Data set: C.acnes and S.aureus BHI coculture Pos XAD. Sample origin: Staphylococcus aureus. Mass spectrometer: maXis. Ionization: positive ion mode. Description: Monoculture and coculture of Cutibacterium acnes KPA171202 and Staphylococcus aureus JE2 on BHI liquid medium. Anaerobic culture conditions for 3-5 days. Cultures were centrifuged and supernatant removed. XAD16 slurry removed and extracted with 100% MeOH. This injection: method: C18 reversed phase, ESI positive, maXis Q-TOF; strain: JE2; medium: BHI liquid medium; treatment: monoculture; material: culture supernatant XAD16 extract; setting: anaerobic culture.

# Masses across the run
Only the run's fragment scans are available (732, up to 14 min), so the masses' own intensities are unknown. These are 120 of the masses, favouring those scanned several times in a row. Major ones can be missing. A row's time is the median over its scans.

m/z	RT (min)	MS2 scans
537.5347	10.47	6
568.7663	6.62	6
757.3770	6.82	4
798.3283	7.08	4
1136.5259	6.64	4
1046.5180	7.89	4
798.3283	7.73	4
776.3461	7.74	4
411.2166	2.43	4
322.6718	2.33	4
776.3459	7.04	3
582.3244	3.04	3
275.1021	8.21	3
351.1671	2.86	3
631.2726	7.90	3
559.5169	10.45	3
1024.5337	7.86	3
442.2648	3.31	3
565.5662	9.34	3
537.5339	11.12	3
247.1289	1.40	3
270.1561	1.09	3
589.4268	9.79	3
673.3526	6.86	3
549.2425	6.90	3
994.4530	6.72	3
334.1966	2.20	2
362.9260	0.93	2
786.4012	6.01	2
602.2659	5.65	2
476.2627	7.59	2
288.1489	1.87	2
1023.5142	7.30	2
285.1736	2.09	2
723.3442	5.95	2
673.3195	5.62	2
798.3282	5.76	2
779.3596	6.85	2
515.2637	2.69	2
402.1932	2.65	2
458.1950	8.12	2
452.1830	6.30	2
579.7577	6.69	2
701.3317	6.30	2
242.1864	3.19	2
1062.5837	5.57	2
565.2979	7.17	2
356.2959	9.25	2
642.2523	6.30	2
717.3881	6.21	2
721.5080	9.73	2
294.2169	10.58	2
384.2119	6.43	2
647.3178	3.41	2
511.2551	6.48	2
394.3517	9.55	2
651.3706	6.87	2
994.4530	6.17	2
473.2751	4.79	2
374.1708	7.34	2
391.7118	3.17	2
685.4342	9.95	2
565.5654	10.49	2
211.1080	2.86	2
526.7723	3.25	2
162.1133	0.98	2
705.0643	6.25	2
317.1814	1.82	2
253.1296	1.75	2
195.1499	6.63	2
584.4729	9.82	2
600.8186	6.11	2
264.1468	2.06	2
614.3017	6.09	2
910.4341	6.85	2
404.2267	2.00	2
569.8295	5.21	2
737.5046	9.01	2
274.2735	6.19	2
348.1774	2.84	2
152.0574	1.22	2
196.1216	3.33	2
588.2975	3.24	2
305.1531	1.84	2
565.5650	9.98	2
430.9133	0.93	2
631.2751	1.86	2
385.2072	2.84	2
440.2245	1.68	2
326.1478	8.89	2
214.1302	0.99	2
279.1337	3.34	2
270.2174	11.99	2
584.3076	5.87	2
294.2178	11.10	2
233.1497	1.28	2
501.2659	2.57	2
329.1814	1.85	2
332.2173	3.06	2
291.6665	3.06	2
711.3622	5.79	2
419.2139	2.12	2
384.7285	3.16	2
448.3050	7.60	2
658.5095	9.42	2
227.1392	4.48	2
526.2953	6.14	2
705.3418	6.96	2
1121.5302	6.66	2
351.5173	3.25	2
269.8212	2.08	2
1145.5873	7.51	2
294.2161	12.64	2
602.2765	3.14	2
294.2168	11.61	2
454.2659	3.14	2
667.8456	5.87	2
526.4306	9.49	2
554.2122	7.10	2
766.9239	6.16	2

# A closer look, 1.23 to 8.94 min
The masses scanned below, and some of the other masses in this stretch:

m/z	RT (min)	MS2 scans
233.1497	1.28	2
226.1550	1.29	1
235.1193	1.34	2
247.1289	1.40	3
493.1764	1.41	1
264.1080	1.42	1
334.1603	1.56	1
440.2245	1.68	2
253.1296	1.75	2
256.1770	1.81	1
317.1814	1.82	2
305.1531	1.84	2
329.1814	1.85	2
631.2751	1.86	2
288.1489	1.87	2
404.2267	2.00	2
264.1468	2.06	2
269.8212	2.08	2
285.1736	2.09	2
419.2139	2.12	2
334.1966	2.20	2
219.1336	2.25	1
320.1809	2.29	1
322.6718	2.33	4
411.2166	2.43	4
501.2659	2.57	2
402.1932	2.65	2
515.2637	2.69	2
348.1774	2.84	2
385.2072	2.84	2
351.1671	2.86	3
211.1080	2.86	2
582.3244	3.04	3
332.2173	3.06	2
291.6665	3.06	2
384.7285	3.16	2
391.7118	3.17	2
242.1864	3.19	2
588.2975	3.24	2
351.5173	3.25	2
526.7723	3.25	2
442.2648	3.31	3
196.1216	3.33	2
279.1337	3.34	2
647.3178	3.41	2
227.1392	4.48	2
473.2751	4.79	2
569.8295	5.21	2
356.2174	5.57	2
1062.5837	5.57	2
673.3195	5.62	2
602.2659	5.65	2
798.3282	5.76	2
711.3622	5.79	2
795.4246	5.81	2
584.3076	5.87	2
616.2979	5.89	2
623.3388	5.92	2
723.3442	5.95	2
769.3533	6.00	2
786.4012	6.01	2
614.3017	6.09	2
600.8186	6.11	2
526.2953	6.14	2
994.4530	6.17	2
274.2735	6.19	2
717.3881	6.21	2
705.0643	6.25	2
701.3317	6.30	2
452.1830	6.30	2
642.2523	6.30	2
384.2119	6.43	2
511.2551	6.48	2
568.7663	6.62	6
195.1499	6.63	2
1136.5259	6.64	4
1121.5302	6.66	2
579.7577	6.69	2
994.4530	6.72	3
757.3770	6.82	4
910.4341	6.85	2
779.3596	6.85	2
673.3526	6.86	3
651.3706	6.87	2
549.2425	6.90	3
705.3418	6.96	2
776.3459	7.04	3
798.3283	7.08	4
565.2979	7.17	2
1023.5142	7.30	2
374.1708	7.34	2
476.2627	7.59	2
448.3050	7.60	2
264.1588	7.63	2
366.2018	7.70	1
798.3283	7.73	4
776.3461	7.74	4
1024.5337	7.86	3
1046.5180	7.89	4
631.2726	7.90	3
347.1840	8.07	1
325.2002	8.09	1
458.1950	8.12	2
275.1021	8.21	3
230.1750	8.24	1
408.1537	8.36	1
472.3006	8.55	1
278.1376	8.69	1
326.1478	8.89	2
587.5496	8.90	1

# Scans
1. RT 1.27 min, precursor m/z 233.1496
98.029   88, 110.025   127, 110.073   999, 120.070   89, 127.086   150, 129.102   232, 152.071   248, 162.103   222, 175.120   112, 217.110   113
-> Small ions: 129.102 C6H13N2O+. Ranked ion formulas (unconfirmed): C10H21N2O4+, score 0.21. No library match.

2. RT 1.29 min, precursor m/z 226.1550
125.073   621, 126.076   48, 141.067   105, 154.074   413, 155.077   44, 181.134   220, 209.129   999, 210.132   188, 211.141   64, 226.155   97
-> Ion formula probably C11H20N3O2+. The call may need more than this one scan.

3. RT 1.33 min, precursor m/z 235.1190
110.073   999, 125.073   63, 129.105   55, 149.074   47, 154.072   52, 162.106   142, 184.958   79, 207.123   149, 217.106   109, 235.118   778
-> Ion C11H15N4O2+, likely [M+H]+ of C11H14N4O2; structure open. A better scan would help confirm this. Estimated probability 0.74.
Ranked candidates for C11H14N4O2 [M+H]+: Cyclo(his-pro), O=C1C(Cc2cnc[nH]2)N=C(O)C2CCCN12 0.31; not listed 0.69
Peak assignments: 207.123 = C10H15N4O+; 235.118 = C11H15N4O2+ precursor

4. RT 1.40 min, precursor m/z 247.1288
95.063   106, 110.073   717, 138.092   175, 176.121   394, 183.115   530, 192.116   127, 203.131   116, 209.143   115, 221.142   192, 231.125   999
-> Ion formula probably C10H19N2O5+. A better scan would help confirm this. Some main peaks are unassigned, so the spectrum may be mixed.

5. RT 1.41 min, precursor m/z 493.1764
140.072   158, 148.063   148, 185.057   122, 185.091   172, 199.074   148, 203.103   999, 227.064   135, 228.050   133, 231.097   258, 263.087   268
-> Ion C18H29N4O12+, likely [M+H]+ of C18H28N4O12; structure open. Estimated probability 0.89. Class: Polypeptides.
Ranked candidates for C18H28N4O12 [M+H]+: CC(O)C(N)C(=O)NC(CCC(=O)O)C(=O)NC(CC(=O)O)C(=O)NC(CCC(=O)O)C(=O)O (in silico) 0.12; not listed 0.88
Peak assignments: 148.063 = C8H8N2O+•; 185.057 = C10H7N3O+•; 185.091 = C8H13N2O3+; 199.074 = C13H11O2+; 203.103 = C8H15N2O4+; 227.064 = C9H11N2O5+; 228.050 = C9H10NO6+; 231.097 = C9H15N2O5+; 263.087 = C9H15N2O7+

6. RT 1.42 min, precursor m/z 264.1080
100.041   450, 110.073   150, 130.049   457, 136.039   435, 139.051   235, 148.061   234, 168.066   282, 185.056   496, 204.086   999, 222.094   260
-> Ion C10H18NO7+, likely [M+H]+ of C10H17NO7; structure open. A better scan would help confirm this. Estimated probability 0.81.
Peak assignments: 130.049 = C5H8NO3+; 136.039 = C7H6NO2+; 148.061 = C5H10NO4+; 204.086 = C8H14NO5+

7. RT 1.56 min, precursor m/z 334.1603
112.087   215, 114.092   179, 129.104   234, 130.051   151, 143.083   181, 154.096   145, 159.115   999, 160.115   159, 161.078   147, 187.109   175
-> Neutral losses: C6H12O6 to 154.096. Small ions: 154.096 C7H12N3O+, 114.092 C6H12NO+. No formula scored well. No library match.

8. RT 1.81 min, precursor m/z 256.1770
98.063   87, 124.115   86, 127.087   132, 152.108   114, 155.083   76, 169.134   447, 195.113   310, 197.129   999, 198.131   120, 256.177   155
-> Small ions: 169.134 C9H17N2O+. No formula scored well. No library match.

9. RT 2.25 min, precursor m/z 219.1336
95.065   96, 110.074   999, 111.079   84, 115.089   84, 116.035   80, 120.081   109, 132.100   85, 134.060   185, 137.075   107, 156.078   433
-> Composition C9H19N2O4+; not identified further. A better scan would help confirm this.

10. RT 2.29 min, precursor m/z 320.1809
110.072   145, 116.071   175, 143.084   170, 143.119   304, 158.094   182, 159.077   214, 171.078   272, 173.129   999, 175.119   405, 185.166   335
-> No formula scored well. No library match.

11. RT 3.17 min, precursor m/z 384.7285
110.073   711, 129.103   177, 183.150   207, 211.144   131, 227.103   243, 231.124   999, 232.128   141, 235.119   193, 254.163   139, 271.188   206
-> No formula scored well. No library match.

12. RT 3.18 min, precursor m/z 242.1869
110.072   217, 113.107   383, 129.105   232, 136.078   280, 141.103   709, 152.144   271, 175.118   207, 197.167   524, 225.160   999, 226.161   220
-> Neutral losses: NH3 to 225.160. Small ions: 141.103 C7H13N2O+, 113.107 C6H13N2+. No formula scored well. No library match.

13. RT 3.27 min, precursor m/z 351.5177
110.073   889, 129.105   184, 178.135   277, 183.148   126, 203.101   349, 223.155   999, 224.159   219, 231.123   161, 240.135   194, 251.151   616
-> No formula scored well. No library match.

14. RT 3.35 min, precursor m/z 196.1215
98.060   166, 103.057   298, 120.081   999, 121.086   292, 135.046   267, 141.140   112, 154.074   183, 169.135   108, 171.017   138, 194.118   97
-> Neutral losses: C3H6 to 154.074. Small ions: 120.081 C8H10N+. No formula scored well. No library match.

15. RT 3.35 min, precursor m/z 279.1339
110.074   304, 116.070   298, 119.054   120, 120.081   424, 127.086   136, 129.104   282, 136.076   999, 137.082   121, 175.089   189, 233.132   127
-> Ion C14H19N2O4+, likely [M+H]+ of C14H18N2O4; structure open. Estimated probability 0.82. Class: Carboxylic acids and derivatives.
Peak assignments: 116.070 = C5H10NO2+; 120.081 = C8H10N+; 127.086 = C6H11N2O+; 136.076 = C8H10NO+

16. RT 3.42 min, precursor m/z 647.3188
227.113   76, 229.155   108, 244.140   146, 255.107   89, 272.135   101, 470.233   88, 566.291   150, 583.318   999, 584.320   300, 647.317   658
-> Ion formula probably C26H47N8O9S+. Estimated probability 0.87.
Peak assignments: 229.155 = C11H21N2O3+; 244.140 = C9H18N5O3+; 272.135 = C10H18N5O4+; 647.317 = C26H47N8O9S+ precursor

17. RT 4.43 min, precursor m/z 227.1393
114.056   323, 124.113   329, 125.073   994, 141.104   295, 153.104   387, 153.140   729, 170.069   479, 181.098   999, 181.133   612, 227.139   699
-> Ion formula probably C11H19N2O3+. A better scan would help confirm this.

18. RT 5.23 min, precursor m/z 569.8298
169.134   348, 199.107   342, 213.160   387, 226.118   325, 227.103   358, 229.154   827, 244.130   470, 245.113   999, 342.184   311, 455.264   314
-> Small ions: 169.134 C9H17N2O+. No formula scored well. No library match.

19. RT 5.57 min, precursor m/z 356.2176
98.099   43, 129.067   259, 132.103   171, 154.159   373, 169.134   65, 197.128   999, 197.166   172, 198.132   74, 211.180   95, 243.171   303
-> Ion C17H30N3O5+, likely [M+H]+ of C17H29N3O5; structure open. A better scan would help confirm this. Estimated probability 0.84.
Peak assignments: 154.159 = C10H20N+; 197.128 = C10H17N2O2+; 211.180 = C12H23N2O+; 243.171 = C12H23N2O3+

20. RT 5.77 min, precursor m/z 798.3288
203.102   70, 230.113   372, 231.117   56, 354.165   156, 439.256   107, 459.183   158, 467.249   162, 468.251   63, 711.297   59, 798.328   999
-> Ion formula probably C35H49N7NaO13+. This ion alone may not settle the call. Estimated probability 0.73.

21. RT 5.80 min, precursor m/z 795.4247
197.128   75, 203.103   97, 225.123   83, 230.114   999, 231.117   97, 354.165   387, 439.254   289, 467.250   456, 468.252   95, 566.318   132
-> Ion C36H59N8O12+, likely [M+H]+ of C36H58N8O12; structure open. Estimated probability 0.79.
Ranked candidates for C36H58N8O12 [M+H]+: CCC(C)C(NC(=O)C(CCC(=O)O)NC(=O)C(CC(C)C)NC(=O)C1CCC(=O)N1)C(=O)NC(C(=O)N1CCCC1C(=O)NC(CC(N)=O)C(=O)O)C(C)C (in silico) 0.08; CCC(C)C(NC(=O)C1CCC(=O)N1)C(=O)NC(CCC(=O)O)C(=O)NC(C(=O)NC(C(=O)N1CCCC1C(=O)NC(CC(N)=O)C(=O)O)C(C)C)C(C)CC (in silico) 0.03; not listed 0.89
Peak assignments: 197.128 = C10H17N2O2+; 225.123 = C11H17N2O3+

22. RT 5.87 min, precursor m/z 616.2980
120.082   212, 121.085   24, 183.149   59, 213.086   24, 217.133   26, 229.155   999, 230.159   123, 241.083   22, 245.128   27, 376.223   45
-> Ion C30H42N5O9+, likely [M+H]+ of C30H41N5O9; structure open. Estimated probability 0.82.
Ranked candidates for C30H41N5O9 [M+H]+: CCC(C)C(NC(=O)C1CCCN1C(=O)C(Cc1ccccc1)NC(=O)C(CCC(=O)O)NC(=O)C1CCC(=O)N1)C(=O)O (in silico) 0.07; CC(C)CC(NC(=O)C1CCCN1C(=O)C(Cc1ccccc1)NC(=O)C(CCC(=O)O)NC(=O)C1CCC(=O)N1)C(=O)O (in silico) 0.04; not listed 0.89
Peak assignments: 183.149 = C10H19N2O+; 229.155 = C11H21N2O3+

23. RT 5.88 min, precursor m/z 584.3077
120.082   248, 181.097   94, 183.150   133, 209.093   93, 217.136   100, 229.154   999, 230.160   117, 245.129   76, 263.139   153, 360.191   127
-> Ion C30H42N5O7+, likely [M+H]+ of C30H41N5O7; structure open. Estimated probability 0.88. Class: Polypeptides.
Peak assignments: 181.097 = C9H13N2O2+; 229.154 = C11H21N2O3+; 263.139 = C14H19N2O3+; 360.191 = C19H26N3O4+

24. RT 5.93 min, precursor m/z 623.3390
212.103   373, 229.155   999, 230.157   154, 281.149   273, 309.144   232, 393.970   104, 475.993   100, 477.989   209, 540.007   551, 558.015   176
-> Ion formula probably C29H47N6O9+. Estimated probability 0.65.
Peak assignments: 212.103 = C9H14N3O3+; 229.155 = C11H21N2O3+

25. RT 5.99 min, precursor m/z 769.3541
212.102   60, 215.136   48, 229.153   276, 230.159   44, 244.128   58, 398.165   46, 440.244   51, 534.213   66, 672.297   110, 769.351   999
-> Ion C39H50N6NaO9+, likely [M+Na]+ of C39H50N6O9; structure open. This ion alone may not settle the call. Estimated probability 0.79.
Peak assignments: 212.102 = C9H14N3O3+; 215.136 = C8H20N2NaO3+; 229.153 = C11H21N2O3+; 244.128 = C10H18N3O4+; 769.351 = C39H50N6NaO9+ precursor

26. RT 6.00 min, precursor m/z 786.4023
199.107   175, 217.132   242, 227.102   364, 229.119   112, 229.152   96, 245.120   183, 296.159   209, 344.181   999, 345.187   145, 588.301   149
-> Ion C38H56N7O11+, likely [M+H]+ of C38H55N7O11; structure open. Estimated probability 0.80.
Peak assignments: 199.107 = C9H15N2O3+; 217.132 = C13H17N2O+; 229.119 = C11H13N6+

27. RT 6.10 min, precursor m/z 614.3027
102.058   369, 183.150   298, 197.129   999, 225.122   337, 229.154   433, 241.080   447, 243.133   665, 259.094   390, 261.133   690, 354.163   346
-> Ion formula probably C27H44N5O11+. A better scan would help confirm this. Estimated probability 0.89.
Peak assignments: 183.150 = C10H19N2O+; 197.129 = C10H17N2O2+; 225.122 = C11H17N2O3+; 229.154 = C11H21N2O3+; 243.133 = C11H19N2O4+; 354.163 = C16H24N3O6+

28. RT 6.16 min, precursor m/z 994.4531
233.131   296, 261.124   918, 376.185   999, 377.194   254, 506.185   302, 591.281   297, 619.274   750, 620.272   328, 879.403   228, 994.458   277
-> Ion formula probably C47H64N9O15+. Estimated probability 0.61.
Peak assignments: 233.131 = C18H17+; 261.124 = C14H17N2O3+; 994.458 = C47H64N9O15+ precursor

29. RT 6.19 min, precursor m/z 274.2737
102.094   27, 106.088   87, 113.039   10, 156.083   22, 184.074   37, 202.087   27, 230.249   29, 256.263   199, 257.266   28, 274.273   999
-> Composition C16H36NO2+; not identified further. A better scan would help confirm this.

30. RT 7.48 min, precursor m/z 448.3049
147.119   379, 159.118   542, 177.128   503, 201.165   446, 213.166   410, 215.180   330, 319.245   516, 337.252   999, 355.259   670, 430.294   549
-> Ion C26H42NO5+, likely [M+H]+ of C26H41NO5; structure open.

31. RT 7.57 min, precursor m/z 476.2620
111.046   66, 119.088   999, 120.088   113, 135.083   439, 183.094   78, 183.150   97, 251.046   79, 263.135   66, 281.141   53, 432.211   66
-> Ion formula probably C25H35N5NaO3+. Some main peaks are unassigned, so the spectrum may be mixed.

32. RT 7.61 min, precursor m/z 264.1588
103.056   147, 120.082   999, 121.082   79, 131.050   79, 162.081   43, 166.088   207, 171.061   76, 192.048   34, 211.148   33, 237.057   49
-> Composition C15H22NO3+; not identified further. A better scan would help confirm this.

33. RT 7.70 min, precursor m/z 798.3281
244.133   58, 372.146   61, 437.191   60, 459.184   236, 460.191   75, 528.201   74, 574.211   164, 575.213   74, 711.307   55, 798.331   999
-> Ion C35H49N7NaO13+, likely [M+Na]+ of C35H49N7O13; structure open. Estimated probability 0.89. Class: Polypeptides. This ion alone may not settle the call.
Peak assignments: 244.133 = C15H18NO2+; 798.331 = C35H49N7NaO13+ precursor

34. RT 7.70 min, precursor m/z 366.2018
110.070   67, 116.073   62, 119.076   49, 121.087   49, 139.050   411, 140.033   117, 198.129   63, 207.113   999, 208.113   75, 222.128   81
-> Ion formula probably C18H28N3O5+. A better scan would help confirm this. Estimated probability 0.82.
Ranked candidates for C18H27N3O5 [M+H]+: Ser-Phe-Leu, CC(C)CC(NC(=O)C(Cc1ccccc1)NC(=O)C(N)CO)C(=O)O 0.14; Ser-Phe-Ile, CCC(C)C(NC(=O)C(Cc1ccccc1)NC(=O)C(N)CO)C(=O)O 0.09; Ala-Tyr-Ile, CCC(C)C(NC(=O)C(Cc1ccc(O)cc1)NC(=O)C(C)N)C(=O)O 0.03; not listed 0.74
Peak assignments: 139.050 = C6H7N2O2+; 207.113 = C11H15N2O2+; 222.128 = C16H16N+

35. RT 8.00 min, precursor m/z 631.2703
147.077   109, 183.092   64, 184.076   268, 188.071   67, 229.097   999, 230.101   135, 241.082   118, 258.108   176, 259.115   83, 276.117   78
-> Ion formula probably C31H44NaO12+. The call may need more than this one scan. Estimated probability 0.55.
Peak assignments: 147.077 = C8H12NaO+; 241.082 = C13H14NaO3+

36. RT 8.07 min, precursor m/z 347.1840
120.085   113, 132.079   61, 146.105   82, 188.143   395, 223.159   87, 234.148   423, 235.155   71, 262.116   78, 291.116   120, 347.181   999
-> Ion formula probably C18H28NaO5+. This ion alone may not settle the call.

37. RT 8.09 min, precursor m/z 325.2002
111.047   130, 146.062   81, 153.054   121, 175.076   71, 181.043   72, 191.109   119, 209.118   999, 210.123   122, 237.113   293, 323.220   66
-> Composition C18H29O5+; not identified further. A better scan would help confirm this.

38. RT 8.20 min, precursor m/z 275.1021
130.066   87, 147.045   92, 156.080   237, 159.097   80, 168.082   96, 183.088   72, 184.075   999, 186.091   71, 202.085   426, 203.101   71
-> Ranked ion formulas (unconfirmed): C14H15N2O4+, score 0.89. If right, neutral C14H14N2O4, [M+H]+. Under C14H15N2O4+: assigned ions: 202.085 C12H12NO2+, 186.091 C12H12NO+, 184.075 C12H10NO+, 156.080 C11H10N+. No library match.

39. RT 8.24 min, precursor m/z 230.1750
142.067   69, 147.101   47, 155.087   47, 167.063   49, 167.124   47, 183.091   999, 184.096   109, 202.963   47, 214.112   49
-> Ion formula probably C12H24NO3+. Some main peaks are unassigned, so the spectrum may be mixed.

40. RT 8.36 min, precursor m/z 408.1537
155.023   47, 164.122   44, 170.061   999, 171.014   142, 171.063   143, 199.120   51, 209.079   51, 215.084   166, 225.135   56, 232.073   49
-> Ion formula probably C22H22N3O5+. A better scan would help confirm this.

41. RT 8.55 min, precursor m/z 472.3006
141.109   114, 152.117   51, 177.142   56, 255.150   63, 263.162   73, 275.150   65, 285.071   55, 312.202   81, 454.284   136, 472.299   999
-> Ion formula probably C26H43NNaO5+. This ion alone may not settle the call.

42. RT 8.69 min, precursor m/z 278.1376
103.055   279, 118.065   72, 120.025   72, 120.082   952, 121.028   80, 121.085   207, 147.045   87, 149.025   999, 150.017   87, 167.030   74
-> Ion formula probably C15H20NO4+. A better scan would help confirm this.

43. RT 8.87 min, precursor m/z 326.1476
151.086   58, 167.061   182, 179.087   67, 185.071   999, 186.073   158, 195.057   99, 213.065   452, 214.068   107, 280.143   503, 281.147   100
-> Ion C18H20N3O3+, likely [M+H]+ of C18H19N3O3; structure open. A better scan would help confirm this. Estimated probability 0.80.
Ranked candidates for C18H19N3O3 [M+H]+: CCC(C)C(NC(=O)c1cc2c(cn1)[nH]c1ccccc12)C(=O)O 0.08; CCC(C)C(NC(=O)c1nccc2c1[nH]c1ccccc12)C(=O)O (in silico) 0.07; CC(C)CC(NC(=O)c1cc2c(cn1)[nH]c1ccccc12)C(=O)O 0.03; not listed 0.82
Peak assignments: 151.086 = C8H11N2O+; 185.071 = C11H9N2O+; 213.065 = C12H9N2O2+; 280.143 = C17H18N3O+

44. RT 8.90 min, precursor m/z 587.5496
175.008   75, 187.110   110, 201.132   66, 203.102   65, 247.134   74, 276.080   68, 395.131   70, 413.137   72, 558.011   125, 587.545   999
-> Ion formula probably C36H72N2NaO2+. This ion alone may not settle the call.

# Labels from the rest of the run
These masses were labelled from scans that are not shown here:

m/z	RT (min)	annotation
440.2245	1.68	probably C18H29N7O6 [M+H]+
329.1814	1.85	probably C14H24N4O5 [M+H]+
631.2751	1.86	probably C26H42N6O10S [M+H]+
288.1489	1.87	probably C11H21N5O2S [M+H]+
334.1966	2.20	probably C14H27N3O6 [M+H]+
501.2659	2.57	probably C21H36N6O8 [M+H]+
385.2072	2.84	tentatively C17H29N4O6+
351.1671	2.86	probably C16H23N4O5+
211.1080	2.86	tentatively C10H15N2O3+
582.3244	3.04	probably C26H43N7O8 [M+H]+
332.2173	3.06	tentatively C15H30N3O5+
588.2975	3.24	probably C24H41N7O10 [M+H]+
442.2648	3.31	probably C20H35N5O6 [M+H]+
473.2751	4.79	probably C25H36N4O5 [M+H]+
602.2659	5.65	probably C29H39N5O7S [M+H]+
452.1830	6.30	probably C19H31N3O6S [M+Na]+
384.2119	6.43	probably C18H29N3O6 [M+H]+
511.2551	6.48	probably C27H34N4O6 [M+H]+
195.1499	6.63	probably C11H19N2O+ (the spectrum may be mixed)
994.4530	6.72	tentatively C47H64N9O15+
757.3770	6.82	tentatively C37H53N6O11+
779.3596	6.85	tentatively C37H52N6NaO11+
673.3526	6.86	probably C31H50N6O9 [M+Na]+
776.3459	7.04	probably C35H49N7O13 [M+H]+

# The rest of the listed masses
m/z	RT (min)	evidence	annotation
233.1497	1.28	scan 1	unknown
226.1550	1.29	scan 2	tentatively C11H20N3O2+
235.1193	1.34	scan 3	probably C11H14N4O2 [M+H]+
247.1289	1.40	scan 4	tentatively C10H19N2O5+ (the spectrum may be mixed)
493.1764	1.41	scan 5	probably C18H28N4O12 [M+H]+
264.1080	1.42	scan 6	probably C10H17NO7 [M+H]+
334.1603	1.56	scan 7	unknown
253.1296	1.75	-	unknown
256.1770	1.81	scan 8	unknown
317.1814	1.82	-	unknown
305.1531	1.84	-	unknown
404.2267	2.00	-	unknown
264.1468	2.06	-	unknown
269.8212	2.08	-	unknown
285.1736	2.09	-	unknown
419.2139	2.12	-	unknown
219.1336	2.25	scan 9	probably C9H19N2O4+
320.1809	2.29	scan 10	unknown
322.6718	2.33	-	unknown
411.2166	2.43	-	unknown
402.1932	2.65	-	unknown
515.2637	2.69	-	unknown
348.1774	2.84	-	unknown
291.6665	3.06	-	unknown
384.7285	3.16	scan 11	unknown
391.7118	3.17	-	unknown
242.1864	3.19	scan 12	unknown
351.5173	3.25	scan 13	unknown
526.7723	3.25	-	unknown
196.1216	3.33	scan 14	unknown
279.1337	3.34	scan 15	probably C14H18N2O4 [M+H]+
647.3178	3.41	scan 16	tentatively C26H47N8O9S+
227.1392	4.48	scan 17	tentatively C11H19N2O3+
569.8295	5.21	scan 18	unknown
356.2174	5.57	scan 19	probably C17H29N3O5 [M+H]+
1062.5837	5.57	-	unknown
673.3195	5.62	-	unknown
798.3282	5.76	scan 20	tentatively C35H49N7NaO13+
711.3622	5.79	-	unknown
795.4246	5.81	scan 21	probably C36H58N8O12 [M+H]+
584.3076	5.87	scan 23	probably C30H41N5O7 [M+H]+
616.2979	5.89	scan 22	probably C30H41N5O9 [M+H]+
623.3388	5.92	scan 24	tentatively C29H47N6O9+
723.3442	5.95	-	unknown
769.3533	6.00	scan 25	probably C39H50N6O9 [M+Na]+
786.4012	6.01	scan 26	probably C38H55N7O11 [M+H]+
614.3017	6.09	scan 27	tentatively C27H44N5O11+
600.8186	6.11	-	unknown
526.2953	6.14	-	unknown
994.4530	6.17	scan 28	tentatively C47H64N9O15+
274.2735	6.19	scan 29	probably C16H36NO2+
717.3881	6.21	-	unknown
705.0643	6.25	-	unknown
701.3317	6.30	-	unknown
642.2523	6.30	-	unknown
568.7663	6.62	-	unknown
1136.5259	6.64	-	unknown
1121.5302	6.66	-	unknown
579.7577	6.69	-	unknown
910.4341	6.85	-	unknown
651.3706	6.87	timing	probably [M+H]+ of the molecule that gives 673.3526 (C31H50N6O9)
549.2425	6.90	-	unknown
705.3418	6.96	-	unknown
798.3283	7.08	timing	probably [M+Na]+ of the molecule that gives 776.3459 (C35H49N7O13)
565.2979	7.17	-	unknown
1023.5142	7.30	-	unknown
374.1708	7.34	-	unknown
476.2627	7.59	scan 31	tentatively C25H35N5NaO3+ (the spectrum may be mixed)
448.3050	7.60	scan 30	probably C26H41NO5 [M+H]+
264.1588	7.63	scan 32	probably C15H22NO3+
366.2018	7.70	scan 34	tentatively C18H28N3O5+
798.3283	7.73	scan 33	probably C35H49N7O13 [M+Na]+
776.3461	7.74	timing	probably [M+H]+ of the molecule that gives 798.3283 (C35H49N7O13)
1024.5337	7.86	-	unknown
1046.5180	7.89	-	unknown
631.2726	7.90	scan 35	tentatively C31H44NaO12+
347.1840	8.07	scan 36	tentatively C18H28NaO5+
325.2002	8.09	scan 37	probably C18H29O5+
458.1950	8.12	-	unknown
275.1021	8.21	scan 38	unknown
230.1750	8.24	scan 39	tentatively C12H24NO3+ (the spectrum may be mixed)
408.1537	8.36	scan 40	tentatively C22H22N3O5+
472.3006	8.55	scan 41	tentatively C26H43NNaO5+
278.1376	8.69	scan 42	tentatively C15H20NO4+
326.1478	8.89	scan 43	probably C18H19N3O3 [M+H]+
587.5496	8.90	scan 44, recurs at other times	tentatively C36H72N2NaO2+ (perhaps background, or a peak's tail)

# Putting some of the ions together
- At 6.86 min, 2 masses probably come from one molecule, C31H50N6O9: 673.3526 [M+Na]+ and 651.3706 [M+H]+.
- At 7.04 min, 2 masses probably come from one molecule, C35H49N7O13: 776.3459 [M+H]+ and 798.3283 [M+Na]+.
- At 7.73 min, 2 masses probably come from one molecule, C35H49N7O13: 798.3283 [M+Na]+ and 776.3461 [M+H]+.